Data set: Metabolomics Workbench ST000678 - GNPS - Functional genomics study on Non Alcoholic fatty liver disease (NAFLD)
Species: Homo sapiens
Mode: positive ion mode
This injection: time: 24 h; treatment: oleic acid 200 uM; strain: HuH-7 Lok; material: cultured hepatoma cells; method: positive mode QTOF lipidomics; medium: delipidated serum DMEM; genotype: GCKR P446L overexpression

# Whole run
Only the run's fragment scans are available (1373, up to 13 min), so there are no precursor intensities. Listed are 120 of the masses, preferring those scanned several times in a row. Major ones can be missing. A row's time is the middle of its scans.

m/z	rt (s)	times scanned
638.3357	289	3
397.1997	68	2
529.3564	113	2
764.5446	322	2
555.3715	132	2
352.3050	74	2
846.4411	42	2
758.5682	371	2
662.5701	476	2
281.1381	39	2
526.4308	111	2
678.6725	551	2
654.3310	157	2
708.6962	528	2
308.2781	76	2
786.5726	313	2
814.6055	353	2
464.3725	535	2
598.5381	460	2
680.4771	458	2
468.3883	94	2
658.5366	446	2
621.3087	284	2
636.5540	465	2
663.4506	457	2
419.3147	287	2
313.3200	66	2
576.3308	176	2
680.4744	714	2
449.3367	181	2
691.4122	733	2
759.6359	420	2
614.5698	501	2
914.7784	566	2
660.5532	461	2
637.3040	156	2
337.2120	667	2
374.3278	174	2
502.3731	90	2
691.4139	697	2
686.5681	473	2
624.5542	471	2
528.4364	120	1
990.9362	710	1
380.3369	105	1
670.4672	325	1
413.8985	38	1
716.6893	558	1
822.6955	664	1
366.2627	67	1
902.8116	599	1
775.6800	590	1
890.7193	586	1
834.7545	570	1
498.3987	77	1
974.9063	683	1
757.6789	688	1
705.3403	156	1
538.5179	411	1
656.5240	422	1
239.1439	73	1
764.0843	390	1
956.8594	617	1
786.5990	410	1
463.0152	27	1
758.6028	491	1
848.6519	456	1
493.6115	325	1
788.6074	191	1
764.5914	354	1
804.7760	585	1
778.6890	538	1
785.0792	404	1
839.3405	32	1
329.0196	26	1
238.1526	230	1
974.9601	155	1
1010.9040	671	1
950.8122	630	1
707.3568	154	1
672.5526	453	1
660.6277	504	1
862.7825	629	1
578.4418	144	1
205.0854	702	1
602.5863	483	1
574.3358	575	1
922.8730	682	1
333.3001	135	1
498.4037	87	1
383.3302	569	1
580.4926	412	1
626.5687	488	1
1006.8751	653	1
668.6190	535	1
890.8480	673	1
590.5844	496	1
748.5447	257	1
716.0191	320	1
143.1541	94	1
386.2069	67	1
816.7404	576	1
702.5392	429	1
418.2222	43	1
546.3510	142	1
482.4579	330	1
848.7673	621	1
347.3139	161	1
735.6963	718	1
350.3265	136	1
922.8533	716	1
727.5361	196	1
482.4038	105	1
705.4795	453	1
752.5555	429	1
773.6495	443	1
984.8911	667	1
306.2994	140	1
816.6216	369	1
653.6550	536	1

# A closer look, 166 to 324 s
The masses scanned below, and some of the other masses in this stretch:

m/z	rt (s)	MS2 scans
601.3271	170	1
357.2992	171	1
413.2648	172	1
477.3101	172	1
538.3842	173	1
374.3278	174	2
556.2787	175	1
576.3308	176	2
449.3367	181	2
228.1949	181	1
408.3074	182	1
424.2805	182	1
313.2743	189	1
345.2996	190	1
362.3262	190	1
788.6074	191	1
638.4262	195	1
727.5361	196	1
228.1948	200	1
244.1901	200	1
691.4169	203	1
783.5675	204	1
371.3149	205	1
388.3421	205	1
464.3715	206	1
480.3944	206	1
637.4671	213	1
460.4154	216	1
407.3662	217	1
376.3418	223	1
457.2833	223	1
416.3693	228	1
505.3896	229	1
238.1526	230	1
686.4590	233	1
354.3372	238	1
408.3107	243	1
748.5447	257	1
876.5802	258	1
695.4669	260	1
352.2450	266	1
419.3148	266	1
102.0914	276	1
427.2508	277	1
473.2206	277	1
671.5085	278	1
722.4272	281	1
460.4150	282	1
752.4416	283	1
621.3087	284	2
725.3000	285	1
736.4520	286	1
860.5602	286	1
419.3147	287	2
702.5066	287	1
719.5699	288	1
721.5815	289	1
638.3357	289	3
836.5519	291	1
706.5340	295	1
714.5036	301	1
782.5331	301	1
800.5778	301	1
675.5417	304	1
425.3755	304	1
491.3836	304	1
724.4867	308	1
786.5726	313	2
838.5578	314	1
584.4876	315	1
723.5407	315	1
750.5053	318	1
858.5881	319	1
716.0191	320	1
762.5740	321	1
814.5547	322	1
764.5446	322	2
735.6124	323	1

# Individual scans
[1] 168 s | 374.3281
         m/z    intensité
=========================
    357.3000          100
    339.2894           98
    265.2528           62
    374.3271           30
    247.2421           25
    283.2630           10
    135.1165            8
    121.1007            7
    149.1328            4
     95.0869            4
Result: [M+NH4]+ of MG 18:1, C21H40O4. Confidence 0.91.
Annotated peaks: m/z 121.1007 C9H13+; m/z 135.1165 C10H15+; m/z 149.1328 C11H17+; m/z 247.2421 C18H31+; m/z 265.2528 C18H33O+; m/z 283.2630 C18H35O2+ (C3H9NO2 lost); m/z 339.2894 C21H39O3+ (H2O + NH3 lost); m/z 357.3000 C21H41O4+ (NH3 lost); m/z 374.3271 precursor

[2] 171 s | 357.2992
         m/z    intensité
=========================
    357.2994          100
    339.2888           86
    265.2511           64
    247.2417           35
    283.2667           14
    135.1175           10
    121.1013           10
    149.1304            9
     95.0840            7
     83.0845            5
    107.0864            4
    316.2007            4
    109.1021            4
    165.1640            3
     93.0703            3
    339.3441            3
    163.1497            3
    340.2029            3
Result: Comes out with scan 1, and together they fit one molecule, C21H40O4, as [M+NH4]+ there and [M+H]+ here. MG 18:1, C21H40O4, [M+H]+ (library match).
Annotated peaks: m/z 93.0703 C7H9+; m/z 107.0864 C8H11+; m/z 109.1021 C8H13+; m/z 121.1013 C9H13+; m/z 135.1175 C10H15+; m/z 165.1640 C12H21+; m/z 247.2417 C18H31+; m/z 265.2511 C18H33O+ (C3H8O3 lost); m/z 339.2888 C21H39O3+ (H2O lost); m/z 357.2994 precursor

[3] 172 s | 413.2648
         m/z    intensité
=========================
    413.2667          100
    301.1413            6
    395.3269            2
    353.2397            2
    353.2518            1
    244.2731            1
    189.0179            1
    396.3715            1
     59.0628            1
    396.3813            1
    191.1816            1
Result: [M+Na]+ of C24H38O4; a weak lead is Dioctyl Phthalate, CCCCCCCCOC(=O)c1ccccc1C(=O)OCCCCCCCC or something close to it.

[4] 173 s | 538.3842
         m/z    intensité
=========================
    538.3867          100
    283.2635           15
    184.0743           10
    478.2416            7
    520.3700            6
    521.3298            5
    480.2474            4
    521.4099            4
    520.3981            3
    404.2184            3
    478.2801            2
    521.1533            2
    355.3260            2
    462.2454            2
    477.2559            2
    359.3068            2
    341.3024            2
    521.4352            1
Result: Level 3: LPC 19:0 | C27H56NO7P | [M+H]+.
Annotated peaks: m/z 184.0743 C5H15NO4P+; m/z 283.2635 C18H35O2+; m/z 538.3867 precursor

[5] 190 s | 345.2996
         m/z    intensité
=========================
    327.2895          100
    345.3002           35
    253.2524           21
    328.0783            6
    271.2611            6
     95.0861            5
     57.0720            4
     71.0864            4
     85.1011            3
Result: Ion formula C20H41O4+; adduct and structure open. Confidence 1.00. Class: Glycerolipids.
Annotated peaks: m/z 95.0861 C7H11+; m/z 253.2524 C17H33O+ (C3H8O3 lost); m/z 327.2895 C20H39O3+ (H2O lost); m/z 345.3002 precursor

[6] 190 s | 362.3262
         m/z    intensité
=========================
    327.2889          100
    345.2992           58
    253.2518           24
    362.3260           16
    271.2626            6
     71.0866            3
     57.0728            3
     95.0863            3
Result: Likely the lipid MG 17:0 (C20H40O4, [M+NH4]+). Confidence 0.83.
Annotated peaks: m/z 253.2518 C17H33O+; m/z 271.2626 C17H35O2+ (C3H9NO2 lost); m/z 327.2889 C20H39O3+ (H2O + NH3 lost); m/z 345.2992 C20H41O4+ (NH3 lost); m/z 362.3260 precursor

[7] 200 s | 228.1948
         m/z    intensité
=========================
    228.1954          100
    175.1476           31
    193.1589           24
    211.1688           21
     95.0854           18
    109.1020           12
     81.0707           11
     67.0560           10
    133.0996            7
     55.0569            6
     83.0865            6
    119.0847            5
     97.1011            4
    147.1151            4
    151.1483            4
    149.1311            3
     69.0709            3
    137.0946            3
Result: Ion formula C13H26NO2+; adduct and structure open. Confidence 1.00. Class: Fatty Acyls.
Annotated peaks: m/z 81.0707 C6H9+; m/z 83.0865 C6H11+; m/z 95.0854 C7H11+; m/z 97.1011 C7H13+; m/z 109.1020 C8H13+; m/z 119.0847 C9H11+; m/z 151.1483 C11H19+ (C2H7NO2 lost); m/z 175.1476 C13H19+ (2 H2O + NH3 lost); m/z 193.1589 C13H21O+ (H2O + NH3 lost); m/z 211.1688 C13H23O2+ (NH3 lost); m/z 228.1954 precursor

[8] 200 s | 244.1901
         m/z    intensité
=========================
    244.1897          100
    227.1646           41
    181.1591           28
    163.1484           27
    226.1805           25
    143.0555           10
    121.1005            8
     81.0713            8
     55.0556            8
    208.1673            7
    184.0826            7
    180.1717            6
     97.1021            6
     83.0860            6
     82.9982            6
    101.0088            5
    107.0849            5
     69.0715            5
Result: Ion formula C13H26NO3+; adduct and structure open. Confidence 1.00.
Annotated peaks: m/z 83.0860 C6H11+; m/z 97.1021 C7H13+; m/z 107.0849 C8H11+; m/z 121.1005 C9H13+; m/z 163.1484 C12H19+; m/z 181.1591 C12H21O+ (CH5NO2 lost); m/z 226.1805 C13H24NO2+ (H2O lost); m/z 227.1646 C13H23O3+ (NH3 lost); m/z 244.1897 precursor
Chance of each structure for C13H25NO3 [M+H]+: 0.11 13-amino-13-oxotridecanoic acid, NC(=O)CCCCCCCCCCCC(=O)O (in silico); 0.89 other

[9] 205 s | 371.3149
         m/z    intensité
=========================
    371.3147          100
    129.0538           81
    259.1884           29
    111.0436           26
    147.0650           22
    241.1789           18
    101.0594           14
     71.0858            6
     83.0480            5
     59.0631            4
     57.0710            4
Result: Ion formula C22H43O4+; adduct and structure open. Confidence 1.00. Class: Fatty Acyls.
Annotated peaks: m/z 71.0858 C5H11+; m/z 101.0594 C5H9O2+; m/z 111.0436 C6H7O2+; m/z 129.0538 C6H9O3+; m/z 147.0650 C6H11O4+; m/z 241.1789 C14H25O3+; m/z 371.3147 precursor

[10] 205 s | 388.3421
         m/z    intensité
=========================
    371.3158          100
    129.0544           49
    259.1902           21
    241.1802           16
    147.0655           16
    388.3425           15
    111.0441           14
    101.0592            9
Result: Likely Di(2-ethylhexyl) adipate, CCCCC(CC)COC(=O)CCCCC(=O)OCC(CC)CCCC (C22H42O4, [M+NH4]+). Confidence 0.85. Class: Fatty Acyls.
Annotated peaks: m/z 101.0592 C5H9O2+; m/z 111.0441 C6H7O2+; m/z 129.0544 C6H9O3+; m/z 147.0655 C6H11O4+; m/z 259.1902 C14H27O4+ (*OC(=O)CCCCC(=O)OCC(CC)CCCC); m/z 371.3158 C22H43O4+ (NH3 lost); m/z 388.3425 precursor
Chance of each structure for C22H42O4 [M+NH4]+: 0.85 Di(2-ethylhexyl) adipate, CCCCC(CC)COC(=O)CCCCC(=O)OCC(CC)CCCC; 0.07 Dioctyl adipate, CCCCCCCCOC(=O)CCCCC(=O)OCCCCCCCC; 0.08 other

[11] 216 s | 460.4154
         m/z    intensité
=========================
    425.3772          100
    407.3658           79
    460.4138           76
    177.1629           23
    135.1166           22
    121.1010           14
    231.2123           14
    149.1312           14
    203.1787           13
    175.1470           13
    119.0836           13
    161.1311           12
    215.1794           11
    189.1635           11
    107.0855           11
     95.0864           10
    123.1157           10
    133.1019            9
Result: Ion C30H54NO2+, likely [M+NH4]+ of C30H50O2; structure open. Confidence 0.94. Class: Prenol lipids.
Annotated peaks: m/z 95.0864 C7H11+; m/z 107.0855 C8H11+; m/z 121.1010 C9H13+; m/z 133.1019 C10H13+; m/z 135.1166 C10H15+; m/z 177.1629 C13H21+; m/z 189.1635 C14H21+; m/z 203.1787 C15H23+; m/z 215.1794 C16H23+; m/z 407.3658 C30H47+ (2 H2O + NH3 lost); m/z 425.3772 C30H49O+ (H2O + NH3 lost); m/z 460.4138 precursor
Chance of each structure for C30H50O2 [M+NH4]+: 0.20 diepoxysqualene, CC(=CCCC=C(C)CCC=C(C)CCC1OC1(C)C)CCC=C(C)CCC1OC1(C)C; 0.04 CC(=CCCC=C(C)CCC1OC1(C)C)CCC=C(C)CCC=C(C)CCC1OC1(C)C; 0.03 Lup-20(29)-ene-2alpha,3beta-diol, C=C(C)C1CCC2(C)CCC3(C)C(CCC4C5(C)CC(O)C(O)C(C)(C)C5CCC43C)C12; 0.73 other

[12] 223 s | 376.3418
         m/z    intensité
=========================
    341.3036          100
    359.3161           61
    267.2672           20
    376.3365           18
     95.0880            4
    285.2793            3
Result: Ion C21H46NO4+, likely [M+NH4]+ of C21H42O4; structure open. Confidence 1.00. Class: Glycerolipids.
Annotated peaks: m/z 267.2672 C18H35O+; m/z 341.3036 C21H41O3+ (H2O + NH3 lost); m/z 359.3161 C21H43O4+ (NH3 lost)

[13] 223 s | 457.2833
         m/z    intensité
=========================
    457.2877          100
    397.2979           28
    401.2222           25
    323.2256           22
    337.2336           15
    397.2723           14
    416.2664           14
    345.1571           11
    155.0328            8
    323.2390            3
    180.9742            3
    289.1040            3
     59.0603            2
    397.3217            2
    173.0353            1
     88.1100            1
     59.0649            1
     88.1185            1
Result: Precursor loses C4H8 to 401.2222. By mass alone: 59.0603 C2H7N2+. Formula: undetermined. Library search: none.

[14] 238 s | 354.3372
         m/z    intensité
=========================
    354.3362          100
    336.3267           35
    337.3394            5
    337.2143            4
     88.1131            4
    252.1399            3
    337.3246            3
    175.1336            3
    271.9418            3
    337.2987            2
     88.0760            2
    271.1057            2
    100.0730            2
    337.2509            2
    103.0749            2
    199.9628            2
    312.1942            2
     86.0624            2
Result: Precursor loses H2O to 336.3267. Ranked ion formulas (unconfirmed): C22H44NO2+, score 0.70. The first would be C22H43NO2 as [M+H]+. Under C22H44NO2+: peaks explained: 336.3267 C22H42NO+, 103.0749 C5H11O2+, 88.0760 C4H10NO+. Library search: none.

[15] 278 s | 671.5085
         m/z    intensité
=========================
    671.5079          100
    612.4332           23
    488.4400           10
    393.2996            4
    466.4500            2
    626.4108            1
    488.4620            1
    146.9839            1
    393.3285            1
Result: Likely the lipid SM 30:0;O2 (C35H73N2O6P, [M+Na]+). Confidence 0.85.
Annotated peaks: m/z 612.4332 C32H64NNaO6P+ (C3H9N lost); m/z 671.5079 precursor

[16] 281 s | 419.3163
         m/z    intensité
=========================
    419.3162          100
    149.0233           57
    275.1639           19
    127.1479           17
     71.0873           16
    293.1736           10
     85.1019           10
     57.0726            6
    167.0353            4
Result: Likely Diisononyl phthalate, CC(C)CCCCCCOC(=O)c1ccccc1C(=O)OCCCCCCC(C)C or a close isomer (C26H42O4, [M+H]+). Confidence 0.76.
Annotated peaks: m/z 85.1019 C6H13+; m/z 127.1479 C9H19+; m/z 149.0233 C8H5O3+; m/z 275.1639 C17H23O3+; m/z 293.1736 C17H25O4+; m/z 419.3162 precursor

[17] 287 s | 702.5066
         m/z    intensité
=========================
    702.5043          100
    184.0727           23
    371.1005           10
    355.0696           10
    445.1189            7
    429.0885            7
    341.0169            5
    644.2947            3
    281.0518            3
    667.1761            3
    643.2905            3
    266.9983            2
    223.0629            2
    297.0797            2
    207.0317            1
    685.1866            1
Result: Level 3: PC 30:2 | C38H72NO8P | [M+H]+.
Annotated peaks: m/z 184.0727 C5H15NO4P+; m/z 702.5043 precursor

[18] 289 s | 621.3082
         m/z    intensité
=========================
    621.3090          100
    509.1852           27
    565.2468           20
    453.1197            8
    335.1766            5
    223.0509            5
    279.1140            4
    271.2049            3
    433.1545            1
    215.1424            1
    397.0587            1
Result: Ion C33H51O7P2+, likely [M+H]+ of C33H50O7P2; structure open. Confidence 0.93.
Annotated peaks: m/z 215.1424 C15H19O+; m/z 223.0509 C11H12O3P+; m/z 271.2049 C19H27O+; m/z 279.1140 C15H20O3P+; m/z 397.0587 C17H19O7P2+; m/z 433.1545 C19H31O7P2+; m/z 509.1852 C25H35O7P2+; m/z 565.2468 C29H43O7P2+ (C4H8 lost); m/z 621.3090 precursor

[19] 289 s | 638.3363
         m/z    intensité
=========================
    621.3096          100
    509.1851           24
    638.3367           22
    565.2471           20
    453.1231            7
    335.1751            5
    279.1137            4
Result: Tentative composition C33H54NO7P2+. Confidence 0.59.
Annotated peaks: m/z 453.1231 C21H27O7P2+; m/z 509.1851 C25H35O7P2+; m/z 565.2471 C29H43O7P2+ (C4H11N lost); m/z 621.3096 C33H51O7P2+ (NH3 lost); m/z 638.3367 precursor
Chance of each structure for C33H50O7P2 [M+NH4]+: 0.39 CC(C)(C)c1ccc(OP2OCC3(CO2)COP(=O)(Oc2ccc(C(C)(C)C)cc2C(C)(C)C)OC3)c(C(C)(C)C)c1; 0.61 other

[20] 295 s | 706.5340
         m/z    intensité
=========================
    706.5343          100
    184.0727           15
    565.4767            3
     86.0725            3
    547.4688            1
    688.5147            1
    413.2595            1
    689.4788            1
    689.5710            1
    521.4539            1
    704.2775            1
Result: Lipid: PC 30:0 (C38H76NO8P, [M+H]+).
Annotated peaks: m/z 184.0727 C5H15NO4P+; m/z 521.4539 C33H61O4+; m/z 547.4688 C35H63O4+; m/z 565.4767 C35H66O3P+; m/z 706.5343 precursor

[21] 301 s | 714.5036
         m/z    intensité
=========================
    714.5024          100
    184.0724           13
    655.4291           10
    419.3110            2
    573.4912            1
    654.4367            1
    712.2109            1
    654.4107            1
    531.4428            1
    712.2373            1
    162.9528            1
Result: Tentative composition C37H74NNaO8P+. Confidence 0.72. Class: Glycerophospholipids.
Annotated peaks: m/z 419.3110 C24H44NaO4+; m/z 531.4428 C34H59O4+; m/z 655.4291 C34H65NaO8P+ (C3H9N lost); m/z 714.5024 precursor

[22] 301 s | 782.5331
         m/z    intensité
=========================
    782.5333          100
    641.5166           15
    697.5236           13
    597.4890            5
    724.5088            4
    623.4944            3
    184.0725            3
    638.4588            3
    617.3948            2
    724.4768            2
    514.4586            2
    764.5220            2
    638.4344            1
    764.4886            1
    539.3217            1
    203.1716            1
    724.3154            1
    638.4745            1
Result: Precursor loses H2O to 764.5220, C2H8NO4P to 641.5166. Formula: undetermined. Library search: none.

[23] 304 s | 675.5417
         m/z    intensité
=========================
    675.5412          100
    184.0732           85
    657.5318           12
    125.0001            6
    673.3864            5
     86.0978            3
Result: Level 3: SM 32:1;O2 | C37H75N2O6P | [M+H]+.
Annotated peaks: m/z 125.0001 C2H6O4P+; m/z 184.0732 C5H15NO4P+; m/z 657.5318 C37H74N2O5P+ (H2O lost); m/z 675.5412 precursor

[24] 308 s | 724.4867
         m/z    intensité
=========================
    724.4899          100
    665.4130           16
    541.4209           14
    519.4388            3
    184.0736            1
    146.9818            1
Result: Ion C38H72NNaO8P+, likely [M+Na]+ of C38H72NO8P; structure open. Confidence 0.99. Class: Glycerophospholipids.
Annotated peaks: m/z 146.9818 C2H5NaO4P+; m/z 665.4130 C35H63NaO8P+ (C3H9N lost); m/z 724.4899 precursor

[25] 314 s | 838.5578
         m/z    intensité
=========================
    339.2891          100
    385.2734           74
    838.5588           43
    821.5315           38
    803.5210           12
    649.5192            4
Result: Tentative composition C46H81NO10P+.
Annotated peaks: m/z 339.2891 C21H39O3+; m/z 803.5210 C46H76O9P+ (H2O + NH3 lost); m/z 821.5315 C46H78O10P+ (NH3 lost); m/z 838.5588 precursor

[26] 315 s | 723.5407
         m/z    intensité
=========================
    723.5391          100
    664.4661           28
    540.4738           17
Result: Ion C39H77N2NaO6P+, likely [M+Na]+ of C39H77N2O6P; structure open. Confidence 0.97. Class: Sphingolipids.
Annotated peaks: m/z 540.4738 C34H63NNaO2+; m/z 664.4661 C36H68NNaO6P+ (C3H9N lost); m/z 723.5391 precursor

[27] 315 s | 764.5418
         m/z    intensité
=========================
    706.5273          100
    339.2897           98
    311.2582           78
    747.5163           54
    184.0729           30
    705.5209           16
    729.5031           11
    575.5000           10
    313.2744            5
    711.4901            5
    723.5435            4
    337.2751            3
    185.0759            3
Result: Ion formula C40H79NO10P+; adduct and structure open. Confidence 1.00. Class: Glycerophospholipids.
Annotated peaks: m/z 184.0729 C5H15NO4P+; m/z 311.2582 C19H35O3+; m/z 313.2744 C19H37O3+; m/z 339.2897 C21H39O3+; m/z 575.5000 C37H67O4+; m/z 729.5031 C40H74O9P+ (H2O + NH3 lost); m/z 747.5163 C40H76O10P+ (NH3 lost)

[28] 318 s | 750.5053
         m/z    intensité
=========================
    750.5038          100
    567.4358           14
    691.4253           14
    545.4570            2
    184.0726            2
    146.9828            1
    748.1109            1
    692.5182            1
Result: Ion C40H74NNaO8P+, likely [M+Na]+ of C40H74NO8P; structure open. Confidence 0.98. Class: Glycerophospholipids.

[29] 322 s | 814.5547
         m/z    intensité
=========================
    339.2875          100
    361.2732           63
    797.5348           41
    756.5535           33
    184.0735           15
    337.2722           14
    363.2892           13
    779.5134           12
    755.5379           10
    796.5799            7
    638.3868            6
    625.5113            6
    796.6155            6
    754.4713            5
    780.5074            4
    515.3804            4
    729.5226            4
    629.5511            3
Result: Ion formula C44H81NO10P+; adduct and structure open. Confidence 0.99. Class: Glycerophospholipids.
Annotated peaks: m/z 184.0735 C5H15NO4P+; m/z 337.2722 C21H37O3+; m/z 339.2875 C21H39O3+; m/z 361.2732 C23H37O3+; m/z 363.2892 C23H39O3+; m/z 756.5535 C42H79NO8P+ (C2H2O2 lost); m/z 797.5348 C44H78O10P+ (NH3 lost)

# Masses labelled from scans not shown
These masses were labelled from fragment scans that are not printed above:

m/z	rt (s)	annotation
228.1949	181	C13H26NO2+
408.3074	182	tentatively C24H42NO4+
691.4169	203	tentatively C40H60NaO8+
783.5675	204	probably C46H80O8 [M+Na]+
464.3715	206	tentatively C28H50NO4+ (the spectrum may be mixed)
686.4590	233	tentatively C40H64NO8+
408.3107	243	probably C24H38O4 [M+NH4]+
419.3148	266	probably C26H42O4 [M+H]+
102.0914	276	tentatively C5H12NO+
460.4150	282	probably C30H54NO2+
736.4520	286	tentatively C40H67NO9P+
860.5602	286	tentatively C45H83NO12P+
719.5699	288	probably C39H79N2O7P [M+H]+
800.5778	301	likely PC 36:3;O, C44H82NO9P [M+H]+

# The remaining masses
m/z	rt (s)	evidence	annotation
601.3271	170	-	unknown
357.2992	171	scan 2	putatively MG 18:1, C21H40O4 [M+H]+
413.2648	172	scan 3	tentatively Dioctyl Phthalate or an isomer, C24H38O4 [M+Na]+, usually a lab contaminant
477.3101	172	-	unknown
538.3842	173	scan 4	LPC 19:0, C27H56NO7P [M+H]+
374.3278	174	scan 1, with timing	probably [M+NH4]+ of the molecule that gives 357.2992 (putatively MG 18:1)
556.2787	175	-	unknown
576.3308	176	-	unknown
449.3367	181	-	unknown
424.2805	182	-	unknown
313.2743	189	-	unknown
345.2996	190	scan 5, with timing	probably [M+H]+ of the molecule that gives 362.3262 (likely MG 17:0)
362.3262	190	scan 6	likely MG 17:0, C20H40O4 [M+NH4]+
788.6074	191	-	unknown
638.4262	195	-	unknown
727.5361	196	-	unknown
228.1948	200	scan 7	C13H26NO2+
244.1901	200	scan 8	C13H26NO3+
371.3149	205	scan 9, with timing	probably [M+H]+ of the molecule that gives 388.3421 (likely Di(2-ethylhexyl) adipate), usually a lab contaminant
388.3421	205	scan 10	likely Di(2-ethylhexyl) adipate, C22H42O4 [M+NH4]+, usually a lab contaminant
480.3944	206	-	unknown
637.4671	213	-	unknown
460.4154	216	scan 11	probably C30H50O2 [M+NH4]+
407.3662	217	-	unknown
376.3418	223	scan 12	probably C21H42O4 [M+NH4]+
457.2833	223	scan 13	unknown
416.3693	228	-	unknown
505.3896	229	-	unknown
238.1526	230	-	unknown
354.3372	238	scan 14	unknown
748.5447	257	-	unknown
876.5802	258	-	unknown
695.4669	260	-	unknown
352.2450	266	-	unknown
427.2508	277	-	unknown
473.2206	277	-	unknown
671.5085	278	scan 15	likely SM 30:0;O2, C35H73N2O6P [M+Na]+
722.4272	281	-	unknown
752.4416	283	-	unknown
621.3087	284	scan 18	probably C33H50O7P2 [M+H]+
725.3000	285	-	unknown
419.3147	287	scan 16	likely Diisononyl phthalate or an isomer, C26H42O4 [M+H]+, usually a lab contaminant
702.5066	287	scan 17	PC 30:2, C38H72NO8P [M+H]+
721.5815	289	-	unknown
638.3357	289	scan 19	tentatively C33H54NO7P2+
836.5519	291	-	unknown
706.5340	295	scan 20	PC 30:0, C38H76NO8P [M+H]+
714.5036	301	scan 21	tentatively C37H74NNaO8P+
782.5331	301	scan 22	unknown
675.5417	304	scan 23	SM 32:1;O2, C37H75N2O6P [M+H]+
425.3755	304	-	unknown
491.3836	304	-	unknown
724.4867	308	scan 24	probably C38H72NO8P [M+Na]+
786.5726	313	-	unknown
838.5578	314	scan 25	tentatively C46H81NO10P+
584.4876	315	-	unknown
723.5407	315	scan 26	probably C39H77N2O6P [M+Na]+
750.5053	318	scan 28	probably C40H74NO8P [M+Na]+
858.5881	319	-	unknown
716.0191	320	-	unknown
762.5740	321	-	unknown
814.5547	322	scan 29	C44H81NO10P+
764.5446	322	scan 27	C40H79NO10P+
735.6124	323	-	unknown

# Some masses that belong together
- At 171 s, 2 masses probably come from one molecule, putatively MG 18:1 (C21H40O4): 357.2992 [M+H]+ and 374.3278 [M+NH4]+.
- At 190 s, 2 masses probably come from one molecule, likely MG 17:0 (C20H40O4): 362.3262 [M+NH4]+ and 345.2996 [M+H]+.
- At 205 s, 2 masses probably come from one molecule, likely Di(2-ethylhexyl) adipate (C22H42O4), usually a lab contaminant: 388.3421 [M+NH4]+ and 371.3149 [M+H]+.